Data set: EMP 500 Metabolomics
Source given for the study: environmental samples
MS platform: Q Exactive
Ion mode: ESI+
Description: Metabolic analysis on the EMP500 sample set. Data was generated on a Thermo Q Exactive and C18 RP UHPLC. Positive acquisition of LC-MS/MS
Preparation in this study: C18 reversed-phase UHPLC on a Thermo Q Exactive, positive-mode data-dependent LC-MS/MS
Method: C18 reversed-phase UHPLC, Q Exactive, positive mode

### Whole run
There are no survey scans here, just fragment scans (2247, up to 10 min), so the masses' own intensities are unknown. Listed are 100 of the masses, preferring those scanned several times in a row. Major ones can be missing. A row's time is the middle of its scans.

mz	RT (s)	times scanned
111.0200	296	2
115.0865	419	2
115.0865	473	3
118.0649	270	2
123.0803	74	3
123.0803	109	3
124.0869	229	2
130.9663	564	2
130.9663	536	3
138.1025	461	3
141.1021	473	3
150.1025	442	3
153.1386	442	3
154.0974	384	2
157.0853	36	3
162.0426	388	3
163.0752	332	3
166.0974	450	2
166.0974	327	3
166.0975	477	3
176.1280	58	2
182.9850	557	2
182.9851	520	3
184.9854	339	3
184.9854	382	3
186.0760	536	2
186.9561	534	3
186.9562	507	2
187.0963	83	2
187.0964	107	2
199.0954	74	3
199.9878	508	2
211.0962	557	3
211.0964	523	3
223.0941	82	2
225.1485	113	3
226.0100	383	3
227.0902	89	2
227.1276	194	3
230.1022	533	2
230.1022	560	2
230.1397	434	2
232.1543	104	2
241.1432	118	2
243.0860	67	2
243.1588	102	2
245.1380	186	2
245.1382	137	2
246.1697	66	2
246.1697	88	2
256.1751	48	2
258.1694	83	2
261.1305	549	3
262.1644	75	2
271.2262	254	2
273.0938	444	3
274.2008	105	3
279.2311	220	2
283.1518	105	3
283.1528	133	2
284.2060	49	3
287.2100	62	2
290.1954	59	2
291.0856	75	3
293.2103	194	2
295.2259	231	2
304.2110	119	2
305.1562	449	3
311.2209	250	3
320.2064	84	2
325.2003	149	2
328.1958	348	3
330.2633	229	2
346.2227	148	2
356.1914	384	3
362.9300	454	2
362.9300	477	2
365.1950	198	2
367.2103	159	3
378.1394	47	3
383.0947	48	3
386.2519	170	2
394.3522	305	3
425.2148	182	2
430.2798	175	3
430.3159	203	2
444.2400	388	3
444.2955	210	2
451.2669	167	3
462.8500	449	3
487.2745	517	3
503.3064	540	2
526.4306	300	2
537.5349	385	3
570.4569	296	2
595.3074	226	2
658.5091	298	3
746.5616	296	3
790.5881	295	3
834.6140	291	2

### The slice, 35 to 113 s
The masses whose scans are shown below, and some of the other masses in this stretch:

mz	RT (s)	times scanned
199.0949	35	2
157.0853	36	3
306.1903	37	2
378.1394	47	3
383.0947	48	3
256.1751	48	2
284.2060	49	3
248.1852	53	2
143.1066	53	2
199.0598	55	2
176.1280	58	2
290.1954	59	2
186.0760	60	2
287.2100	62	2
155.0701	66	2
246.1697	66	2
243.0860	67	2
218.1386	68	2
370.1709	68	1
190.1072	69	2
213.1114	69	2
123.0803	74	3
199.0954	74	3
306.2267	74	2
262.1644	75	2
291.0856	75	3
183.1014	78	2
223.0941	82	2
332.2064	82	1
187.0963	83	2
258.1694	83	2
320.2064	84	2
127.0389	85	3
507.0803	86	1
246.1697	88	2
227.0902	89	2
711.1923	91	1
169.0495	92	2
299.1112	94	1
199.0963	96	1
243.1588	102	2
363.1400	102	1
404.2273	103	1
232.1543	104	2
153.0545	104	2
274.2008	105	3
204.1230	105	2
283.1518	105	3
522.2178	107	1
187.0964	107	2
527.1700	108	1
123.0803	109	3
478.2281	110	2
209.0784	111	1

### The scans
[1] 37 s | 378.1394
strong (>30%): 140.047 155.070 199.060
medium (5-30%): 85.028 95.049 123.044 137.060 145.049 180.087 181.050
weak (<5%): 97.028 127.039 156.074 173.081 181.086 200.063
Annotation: Glucosyringic acid, COc1cc(C(=O)O)cc(OC)c1OC1OC(CO)C(O)C(O)C1O or a close isomer (C15H20O10, [M+NH4]+). Likely class: Tannins.
Fragment ions: 199.060 C9H11O5+; 181.050 C9H9O4+; 180.087 C6H14NO5+; 155.070 C8H11O3+; 145.049 C6H9O4+; 140.047 C7H8O3+•; 137.060 C8H9O2+; 123.044 C7H7O2+; 97.028 C5H5O2+; 95.049 C6H7O+; 85.028 C4H5O2+
Possible structures for C15H20O10 [M+NH4]+ (probability): 0.40 Glucosyringic acid, COc1cc(C(=O)O)cc(OC)c1OC1OC(CO)C(O)C(O)C1O; 0.12 Benzoic acid + 1O, 2MeO, O-Hex, COc1cc(C(=O)OC2OC(CO)C(O)C(O)C2O)cc(OC)c1O; 0.48 none of these

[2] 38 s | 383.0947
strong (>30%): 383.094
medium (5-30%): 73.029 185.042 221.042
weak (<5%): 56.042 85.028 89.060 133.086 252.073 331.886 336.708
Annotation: Appears at about the same time as scan 1, and together they fit one molecule, C15H20O10, as [M+NH4]+ there and [M+Na]+ here. So this ion is probably C15H20NaO10+.
Fragment ions: 383.094 C15H20NaO10+ precursor; 221.042 C9H10NaO5+; 185.042 C6H10NaO5+; 133.086 C6H13O3+; 89.060 C4H9O2+; 73.029 C3H5O2+
Possible structures for C15H20O10 [M+Na]+ (probability): 0.04 Benzoic acid + 1O, 2MeO, O-Hex, COc1cc(C(=O)OC2OC(CO)C(O)C(O)C2O)cc(OC)c1O; 0.04 Glucosyringic acid, COc1cc(C(=O)O)cc(OC)c1OC1OC(CO)C(O)C(O)C1O; 0.03 COc1cc(C(=O)OC2OC(CO)C(O)C(O)C2O)cc(O)c1OC; 0.89 none of these

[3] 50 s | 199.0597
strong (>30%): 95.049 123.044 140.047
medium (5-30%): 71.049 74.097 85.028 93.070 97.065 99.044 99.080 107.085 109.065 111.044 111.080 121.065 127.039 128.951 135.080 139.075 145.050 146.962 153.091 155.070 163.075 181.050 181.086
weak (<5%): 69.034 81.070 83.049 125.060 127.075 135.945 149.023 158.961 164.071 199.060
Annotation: The ion is C9H11O5+.
Fragment ions: 199.060 C9H11O5+ precursor; 181.050 C9H9O4+ (loss of H2O); 155.070 C8H11O3+ (loss of CO2); 145.050 C6H9O4+ (loss of C3H2O); 140.047 C7H8O3+•; 127.039 C6H7O3+ (loss of C3H4O2); 123.044 C7H7O2+ (loss of C2H4O3); 121.065 C8H9O+ (loss of CH2O4); 111.080 C7H11O+ (loss of C2O4); 111.044 C6H7O2+ (loss of C3H4O3); 109.065 C7H9O+ (loss of C2H2O4); 99.080 C6H11O+ (loss of C3O4); 99.044 C5H7O2+; 97.065 C6H9O+; 95.049 C6H7O+; 93.070 C7H9+; 85.028 C4H5O2+; 71.049 C4H7O+

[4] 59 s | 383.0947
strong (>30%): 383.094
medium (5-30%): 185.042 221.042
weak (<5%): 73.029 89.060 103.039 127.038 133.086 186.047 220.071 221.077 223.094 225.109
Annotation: This mass peaks at the same time as that of scan 1, and the two masses fit one molecule, C15H20O10, as [M+NH4]+ there and [M+Na]+ here. That would make the ion C15H20NaO10+.
Fragment ions: 383.094 C15H20NaO10+ precursor; 221.077 C10H14NaO4+; 221.042 C9H10NaO5+; 185.042 C6H10NaO5+; 133.086 C6H13O3+; 89.060 C4H9O2+; 73.029 C3H5O2+
Possible structures for C15H20O10 [M+Na]+ (probability): 0.04 Benzoic acid + 1O, 2MeO, O-Hex, COc1cc(C(=O)OC2OC(CO)C(O)C(O)C2O)cc(OC)c1O; 0.04 Glucosyringic acid, COc1cc(C(=O)O)cc(OC)c1OC1OC(CO)C(O)C(O)C1O; 0.03 COc1cc(C(=O)OC2OC(CO)C(O)C(O)C2O)cc(O)c1OC; 0.89 none of these

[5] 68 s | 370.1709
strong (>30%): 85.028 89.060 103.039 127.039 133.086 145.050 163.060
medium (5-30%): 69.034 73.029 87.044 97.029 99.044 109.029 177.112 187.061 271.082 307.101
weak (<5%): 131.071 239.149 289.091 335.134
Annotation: Likely formula C14H24O10 ([M+NH4]+, ion C14H28NO10+). Likely class: Saccharolipids.
Fragment ions: 271.082 C12H15O7+; 187.061 C8H11O5+; 177.112 C8H17O4+; 163.060 C6H11O5+; 145.050 C6H9O4+; 133.086 C6H13O3+; 127.039 C6H7O3+; 109.029 C6H5O2+; 103.039 C4H7O3+; 99.044 C5H7O2+; 97.029 C5H5O2+; 89.060 C4H9O2+; 87.044 C4H7O2+; 85.028 C4H5O2+; 73.029 C3H5O2+; 69.034 C4H5O+
Possible structures for C14H24O10 [M+NH4]+ (probability): 0.06 CCOC1OC(COC(=O)CC(C)(O)CC(=O)O)C(O)C(O)C1O; 0.04 CCOC1OC(CO)C(OC(=O)CC(C)(O)CC(=O)O)C(O)C1O; 0.90 none of these

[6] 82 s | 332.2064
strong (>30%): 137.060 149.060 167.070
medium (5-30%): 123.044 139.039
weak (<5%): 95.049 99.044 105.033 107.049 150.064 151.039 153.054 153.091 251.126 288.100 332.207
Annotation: Tentative formulas, best first: C16H30NO6+, score 0.70. If C16H30NO6+: assigned product ions: 167.070 C9H11O3+, 149.060 C9H9O2+, 139.039 C7H7O3+, 137.060 C8H9O2+, 123.044 C7H7O2+. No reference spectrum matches.

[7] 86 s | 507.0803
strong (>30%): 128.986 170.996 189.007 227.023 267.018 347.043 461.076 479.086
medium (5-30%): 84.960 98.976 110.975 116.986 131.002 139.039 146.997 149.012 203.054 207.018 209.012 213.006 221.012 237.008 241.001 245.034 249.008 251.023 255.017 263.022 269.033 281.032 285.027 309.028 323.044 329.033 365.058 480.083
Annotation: Reads as metal adduct ion.

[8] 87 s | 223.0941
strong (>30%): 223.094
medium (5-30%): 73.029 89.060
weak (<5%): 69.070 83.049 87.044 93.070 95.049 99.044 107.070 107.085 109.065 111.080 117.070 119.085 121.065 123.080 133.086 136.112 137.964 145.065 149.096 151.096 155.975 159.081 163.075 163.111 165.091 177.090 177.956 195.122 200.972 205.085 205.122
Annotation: The ion is C10H16NaO4+. Another ion of the same compound would help confirm this.
Fragment ions: 223.094 C10H16NaO4+ precursor; 133.086 C6H13O3+ (loss of C4H3NaO); 99.044 C5H7O2+; 95.049 C6H7O+; 89.060 C4H9O2+; 73.029 C3H5O2+; 69.070 C5H9+

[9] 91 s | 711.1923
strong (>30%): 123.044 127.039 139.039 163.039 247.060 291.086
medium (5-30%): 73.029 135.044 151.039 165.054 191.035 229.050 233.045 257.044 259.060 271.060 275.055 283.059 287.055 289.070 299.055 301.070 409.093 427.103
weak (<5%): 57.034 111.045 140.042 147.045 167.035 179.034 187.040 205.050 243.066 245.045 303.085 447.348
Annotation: Likely formula C35H34O16 ([M+H]+, ion C35H35O16+). Likely class: Flavonoids.
Fragment ions: 427.103 C22H19O9+; 409.093 C22H17O8+; 301.070 C16H13O6+; 299.055 C16H11O6+; 291.086 C15H15O6+; 289.070 C15H13O6+; 287.055 C15H11O6+; 283.059 C16H11O5+; 275.055 C14H11O6+; 271.060 C15H11O5+; 259.060 C14H11O5+; 257.044 C14H9O5+; 247.060 C13H11O5+; 233.045 C12H9O5+; 229.050 C13H9O4+; 205.050 C11H9O4+; 191.035 C10H7O4+; 179.034 C9H7O4+; 165.054 C9H9O3+; 163.039 C9H7O3+; 151.039 C8H7O3+; 139.039 C7H7O3+; 135.044 C8H7O2+; 127.039 C6H7O3+; 123.044 C7H7O2+; 73.029 C3H5O2+
Possible structures for C35H34O16 [M+H]+ (probability): 0.16 Oc1cc(O)c2c(c1)OC(c1ccc(O)c(O)c1)C(OC1OCC(O)C(O)C1O)C2c1c(O)cc(O)c2c1OC(c1ccc(O)c(O)c1)C(O)C2 (in silico); 0.06 Oc1cc(O)c2c(c1)OC(c1ccc(O)c(O)c1)C(O)C2c1c(OC2OCC(O)C(O)C2O)cc(O)c2c1OC(c1ccc(O)c(O)c1)C(O)C2; 0.78 none of these

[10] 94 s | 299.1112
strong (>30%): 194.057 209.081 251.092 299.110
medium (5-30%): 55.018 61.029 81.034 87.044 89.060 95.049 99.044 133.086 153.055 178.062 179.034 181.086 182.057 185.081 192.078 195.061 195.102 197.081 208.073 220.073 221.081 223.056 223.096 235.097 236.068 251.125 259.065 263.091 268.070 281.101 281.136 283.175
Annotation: The ion is C14H19O7+.
Fragment ions: 299.110 C14H19O7+ precursor; 281.101 C14H17O6+ (loss of H2O); 263.091 C14H15O5+ (loss of 2 H2O); 251.092 C13H15O5+ (loss of CH4O2); 236.068 C12H12O5+•; 235.097 C13H15O4+ (loss of CH2O2 + H2O); 223.096 C12H15O4+ (loss of C2H4O3); 221.081 C12H13O4+ (loss of C2H6O3); 220.073 C12H12O4+•; 209.081 C11H13O4+ (loss of C3H6O3); 208.073 C11H12O4+•; 197.081 C10H13O4+; 195.102 C11H15O3+; 194.057 C10H10O4+•; 192.078 C11H12O3+•; 185.081 C9H13O4+; 182.057 C9H10O4+•; 181.086 C10H13O3+; 179.034 C9H7O4+; 178.062 C10H10O3+•; 153.055 C8H9O3+; 133.086 C6H13O3+; 99.044 C5H7O2+; 95.049 C6H7O+; 89.060 C4H9O2+; 87.044 C4H7O2+; 81.034 C5H5O+; 61.029 C2H5O2+; 55.018 C3H3O+

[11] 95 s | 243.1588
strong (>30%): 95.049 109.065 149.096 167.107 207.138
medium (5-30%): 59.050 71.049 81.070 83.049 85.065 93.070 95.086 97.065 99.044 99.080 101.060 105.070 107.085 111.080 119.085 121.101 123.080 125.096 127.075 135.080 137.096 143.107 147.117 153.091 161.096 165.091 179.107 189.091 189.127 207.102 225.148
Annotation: The ion is C13H23O4+.
Fragment ions: 225.148 C13H21O3+ (loss of H2O); 207.138 C13H19O2+ (loss of 2 H2O); 189.127 C13H17O+ (loss of 3 H2O); 179.107 C11H15O2+; 167.107 C10H15O2+ (loss of C3H8O2); 165.091 C10H13O2+; 161.096 C11H13O+; 153.091 C9H13O2+ (loss of C4H10O2); 149.096 C10H13O+; 147.117 C11H15+; 143.107 C8H15O2+; 137.096 C9H13O+; 127.075 C7H11O2+; 125.096 C8H13O+; 123.080 C8H11O+; 121.101 C9H13+; 119.085 C9H11+; 111.080 C7H11O+; 109.065 C7H9O+; 107.085 C8H11+; 105.070 C8H9+; 101.060 C5H9O2+; 99.080 C6H11O+; 99.044 C5H7O2+; 97.065 C6H9O+; 95.086 C7H11+; 95.049 C6H7O+; 93.070 C7H9+; 85.065 C5H9O+; 83.049 C5H7O+; 81.070 C6H9+; 71.049 C4H7O+; 59.050 C3H7O+

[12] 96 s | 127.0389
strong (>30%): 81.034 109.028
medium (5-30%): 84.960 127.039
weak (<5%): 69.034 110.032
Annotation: The ion is C6H7O3+.
Fragment ions: 127.039 C6H7O3+ precursor; 109.028 C6H5O2+ (loss of H2O); 81.034 C5H5O+ (loss of CH2O2); 69.034 C4H5O+ (loss of C2H2O2)

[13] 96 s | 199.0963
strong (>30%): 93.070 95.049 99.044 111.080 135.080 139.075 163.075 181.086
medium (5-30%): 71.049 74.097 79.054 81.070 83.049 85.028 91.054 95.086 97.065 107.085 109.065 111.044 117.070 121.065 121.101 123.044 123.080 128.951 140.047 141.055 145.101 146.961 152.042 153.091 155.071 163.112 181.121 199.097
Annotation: The ion is C10H15O4+.
Fragment ions: 199.097 C10H15O4+ precursor; 181.086 C10H13O3+ (loss of H2O); 163.075 C10H11O2+ (loss of 2 H2O); 155.071 C8H11O3+ (loss of C2H4O); 153.091 C9H13O2+ (loss of CH2O2); 141.055 C7H9O3+ (loss of C3H6O); 140.047 C7H8O3+•; 139.075 C8H11O2+ (loss of C2H4O2); 135.080 C9H11O+ (loss of CH2O2 + H2O); 123.080 C8H11O+ (loss of C2H4O3); 123.044 C7H7O2+ (loss of C3H8O2); 121.101 C9H13+ (loss of CH2O4); 121.065 C8H9O+ (loss of C2H6O3); 117.070 C9H9+; 111.080 C7H11O+ (loss of C3H4O3); 111.044 C6H7O2+ (loss of C4H8O2); 109.065 C7H9O+ (loss of C3H6O3); 107.085 C8H11+ (loss of C2H4O4); 99.044 C5H7O2+; 97.065 C6H9O+; 95.086 C7H11+; 95.049 C6H7O+; 93.070 C7H9+; 91.054 C7H7+; 85.028 C4H5O2+; 83.049 C5H7O+; 81.070 C6H9+; 79.054 C6H7+; 71.049 C4H7O+

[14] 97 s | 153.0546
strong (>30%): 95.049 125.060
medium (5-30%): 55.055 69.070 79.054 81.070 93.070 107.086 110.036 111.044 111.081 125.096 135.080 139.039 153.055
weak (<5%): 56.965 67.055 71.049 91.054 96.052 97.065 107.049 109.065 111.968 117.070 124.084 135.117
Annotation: The ion is C8H9O3+. Possibly formed in the source.
Fragment ions: 153.055 C8H9O3+ precursor; 139.039 C7H7O3+ (loss of CH2); 125.060 C7H9O2+ (loss of CO); 111.044 C6H7O2+ (loss of C2H2O); 110.036 C6H6O2+•; 109.065 C7H9O+ (loss of CO2); 95.049 C6H7O+ (loss of C2H2O2); 81.070 C6H9+ (loss of C2O3); 79.054 C6H7+ (loss of C2H2O3); 69.070 C5H9+ (loss of C3O3); 67.055 C5H7+ (loss of C3H2O3); 55.055 C4H7+ (loss of C4H2O3)

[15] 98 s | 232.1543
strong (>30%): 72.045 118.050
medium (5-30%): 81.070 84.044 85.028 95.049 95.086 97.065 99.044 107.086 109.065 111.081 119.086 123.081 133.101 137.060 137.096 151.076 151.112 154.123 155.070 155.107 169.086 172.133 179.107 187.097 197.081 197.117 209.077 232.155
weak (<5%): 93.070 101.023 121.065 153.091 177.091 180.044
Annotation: The ion is C11H22NO4+.
Fragment ions: 232.155 C11H22NO4+ precursor; 197.117 C11H17O3+ (loss of H2O + NH3); 187.097 C9H15O4+ (loss of C2H7N); 179.107 C11H15O2+ (loss of 2 H2O + NH3); 172.133 C9H18NO2+ (loss of C2H4O2); 169.086 C9H13O3+; 155.107 C9H15O2+ (loss of C2H7NO2); 155.070 C8H11O3+; 154.123 C9H16NO+ (loss of C2H6O3); 151.112 C10H15O+; 151.076 C9H11O2+; 137.096 C9H13O+; 137.060 C8H9O2+; 133.101 C10H13+; 123.081 C8H11O+; 121.065 C8H9O+; 119.086 C9H11+; 111.081 C7H11O+; 109.065 C7H9O+; 107.086 C8H11+; 101.023 C4H5O3+; 99.044 C5H7O2+; 97.065 C6H9O+; 95.086 C7H11+; 95.049 C6H7O+; 93.070 C7H9+; 85.028 C4H5O2+; 81.070 C6H9+

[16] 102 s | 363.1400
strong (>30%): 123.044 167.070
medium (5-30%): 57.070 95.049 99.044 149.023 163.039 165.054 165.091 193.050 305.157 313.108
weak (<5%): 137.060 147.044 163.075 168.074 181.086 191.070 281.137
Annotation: Small ions: 123.044 C7H7O2+, 95.049 C6H7O+, 57.070 C4H9+. No formula scored well. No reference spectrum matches.

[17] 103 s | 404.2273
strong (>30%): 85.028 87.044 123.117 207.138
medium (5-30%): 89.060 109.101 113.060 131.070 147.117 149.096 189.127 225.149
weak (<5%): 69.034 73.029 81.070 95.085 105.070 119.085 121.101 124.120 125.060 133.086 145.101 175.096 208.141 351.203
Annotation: Likely formula C19H30O8 ([M+NH4]+, ion C19H34NO8+). Likely class: Prenol lipids.
Fragment ions: 225.149 C13H21O3+; 207.138 C13H19O2+; 189.127 C13H17O+; 175.096 C8H15O4+; 149.096 C10H13O+; 147.117 C11H15+; 133.086 C6H13O3+; 131.070 C6H11O3+; 123.117 C9H15+; 121.101 C9H13+; 113.060 C6H9O2+; 109.101 C8H13+; 89.060 C4H9O2+; 87.044 C4H7O2+; 85.028 C4H5O2+; 81.070 C6H9+
Possible structures for C19H30O8 [M+NH4]+ (probability): 0.23 CC(=O)C=C(O)C1=C(C)CC(OC2OC(CO)C(O)C(O)C2O)CC1(C)C; 0.08 CC(=O)C=CC12OC1(C)CC(OC1OC(CO)C(O)C(O)C1O)CC2(C)C; 0.06 Sonchuionoside C, CC(=O)C=CC1=C(C)C(O)C(OC2OC(CO)C(O)C(O)C2O)CC1(C)C; 0.04 Citroside A, CC(=O)C=C=C1C(C)(C)CC(O)CC1(C)OC1OC(CO)C(O)C(O)C1O; 0.59 none of these

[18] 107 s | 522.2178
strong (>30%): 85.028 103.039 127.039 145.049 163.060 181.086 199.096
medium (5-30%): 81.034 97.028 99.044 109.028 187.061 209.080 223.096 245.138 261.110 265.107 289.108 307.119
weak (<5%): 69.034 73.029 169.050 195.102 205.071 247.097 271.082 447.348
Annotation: Likely formula C22H32O13 ([M+NH4]+, ion C22H36NO13+).
Fragment ions: 265.107 C14H17O5+; 247.097 C14H15O4+; 245.138 C12H21O5+; 223.096 C12H15O4+; 209.080 C11H13O4+; 199.096 C10H15O4+; 187.061 C8H11O5+; 181.086 C10H13O3+; 169.050 C8H9O4+; 163.060 C6H11O5+; 145.049 C6H9O4+; 127.039 C6H7O3+; 109.028 C6H5O2+; 103.039 C4H7O3+; 99.044 C5H7O2+; 97.028 C5H5O2+; 85.028 C4H5O2+; 81.034 C5H5O+

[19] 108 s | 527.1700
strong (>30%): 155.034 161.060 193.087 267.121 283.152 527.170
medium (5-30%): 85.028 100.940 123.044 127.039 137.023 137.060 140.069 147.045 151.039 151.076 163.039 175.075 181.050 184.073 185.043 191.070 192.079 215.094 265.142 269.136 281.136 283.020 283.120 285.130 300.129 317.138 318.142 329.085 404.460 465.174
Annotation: Small ions: 155.034 C7H7O4+, 151.076 C9H11O2+, 127.039 C6H7O3+, 85.028 C4H5O2+. No formula scored well. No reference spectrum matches.

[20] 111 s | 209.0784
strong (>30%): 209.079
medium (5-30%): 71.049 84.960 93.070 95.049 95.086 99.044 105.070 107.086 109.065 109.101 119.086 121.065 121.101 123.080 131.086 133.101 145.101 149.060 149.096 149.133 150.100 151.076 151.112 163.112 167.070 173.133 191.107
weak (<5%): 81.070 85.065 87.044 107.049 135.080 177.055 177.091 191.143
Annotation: Likely formula C9H14O4 ([M+Na]+, ion C9H14NaO4+). Another ion of the same compound would help confirm this.
Fragment ions: 209.079 C9H14NaO4+ precursor; 167.070 C9H11O3+; 151.076 C9H11O2+; 149.060 C9H9O2+; 135.080 C9H11O+; 123.080 C8H11O+ (loss of CH3NaO3); 121.065 C8H9O+; 109.065 C7H9O+; 107.086 C8H11+; 107.049 C7H7O+; 105.070 C8H9+; 99.044 C5H7O2+; 95.086 C7H11+; 95.049 C6H7O+; 93.070 C7H9+; 87.044 C4H7O2+; 85.065 C5H9O+; 81.070 C6H9+; 71.049 C4H7O+

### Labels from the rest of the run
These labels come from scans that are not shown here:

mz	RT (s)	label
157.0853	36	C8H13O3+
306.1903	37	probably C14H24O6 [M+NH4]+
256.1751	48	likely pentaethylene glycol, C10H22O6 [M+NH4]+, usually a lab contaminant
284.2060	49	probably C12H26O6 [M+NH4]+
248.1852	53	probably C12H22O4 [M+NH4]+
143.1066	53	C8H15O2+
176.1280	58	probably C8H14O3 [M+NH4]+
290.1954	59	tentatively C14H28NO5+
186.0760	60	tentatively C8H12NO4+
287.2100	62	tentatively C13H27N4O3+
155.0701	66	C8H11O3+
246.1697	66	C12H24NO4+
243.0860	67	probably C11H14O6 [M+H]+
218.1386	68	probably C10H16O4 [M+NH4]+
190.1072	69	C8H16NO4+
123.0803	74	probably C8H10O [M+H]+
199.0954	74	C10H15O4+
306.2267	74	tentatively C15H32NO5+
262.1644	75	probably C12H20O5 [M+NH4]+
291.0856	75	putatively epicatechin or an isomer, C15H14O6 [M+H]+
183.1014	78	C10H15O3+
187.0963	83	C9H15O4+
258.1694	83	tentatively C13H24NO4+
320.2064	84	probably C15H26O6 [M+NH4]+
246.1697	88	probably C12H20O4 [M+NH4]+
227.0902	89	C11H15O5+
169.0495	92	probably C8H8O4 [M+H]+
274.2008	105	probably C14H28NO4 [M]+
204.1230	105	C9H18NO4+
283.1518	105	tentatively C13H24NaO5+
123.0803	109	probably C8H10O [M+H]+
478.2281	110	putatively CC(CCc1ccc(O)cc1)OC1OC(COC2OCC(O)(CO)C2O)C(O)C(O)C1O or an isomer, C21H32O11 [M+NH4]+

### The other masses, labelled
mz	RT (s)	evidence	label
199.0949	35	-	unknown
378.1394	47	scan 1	Glucosyringic acid or an isomer, C15H20O10 [M+NH4]+
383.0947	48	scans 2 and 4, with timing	probably [M+Na]+ of the molecule that gives 378.1394 (Glucosyringic acid or an isomer)
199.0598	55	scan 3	C9H11O5+
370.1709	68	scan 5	probably C14H24O10 [M+NH4]+
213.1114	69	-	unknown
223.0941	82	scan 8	probably C10H16NaO4+
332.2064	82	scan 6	unknown
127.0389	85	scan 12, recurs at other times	C6H7O3+ (perhaps background, or a peak's tail)
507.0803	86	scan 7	probably a metal adduct ion
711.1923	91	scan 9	probably C35H34O16 [M+H]+
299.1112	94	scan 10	C14H19O7+
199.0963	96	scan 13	C10H15O4+
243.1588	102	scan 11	C13H23O4+
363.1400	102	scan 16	unknown
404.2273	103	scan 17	probably C19H30O8 [M+NH4]+
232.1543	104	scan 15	C11H22NO4+
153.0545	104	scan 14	C8H9O3+
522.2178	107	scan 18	probably C22H32O13 [M+NH4]+
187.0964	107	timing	probably [M+H]+ of the molecule that gives 209.0784 (C9H14O4)
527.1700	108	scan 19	unknown
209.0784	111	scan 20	probably C9H14O4 [M+Na]+

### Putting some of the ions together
- At 47 s, 2 masses probably come from one molecule, Glucosyringic acid or an isomer (C15H20O10): 378.1394 [M+NH4]+ and 383.0947 [M+Na]+.
- At 111 s, 2 masses probably come from one molecule, C9H14O4: 209.0784 [M+Na]+ and 187.0964 [M+H]+.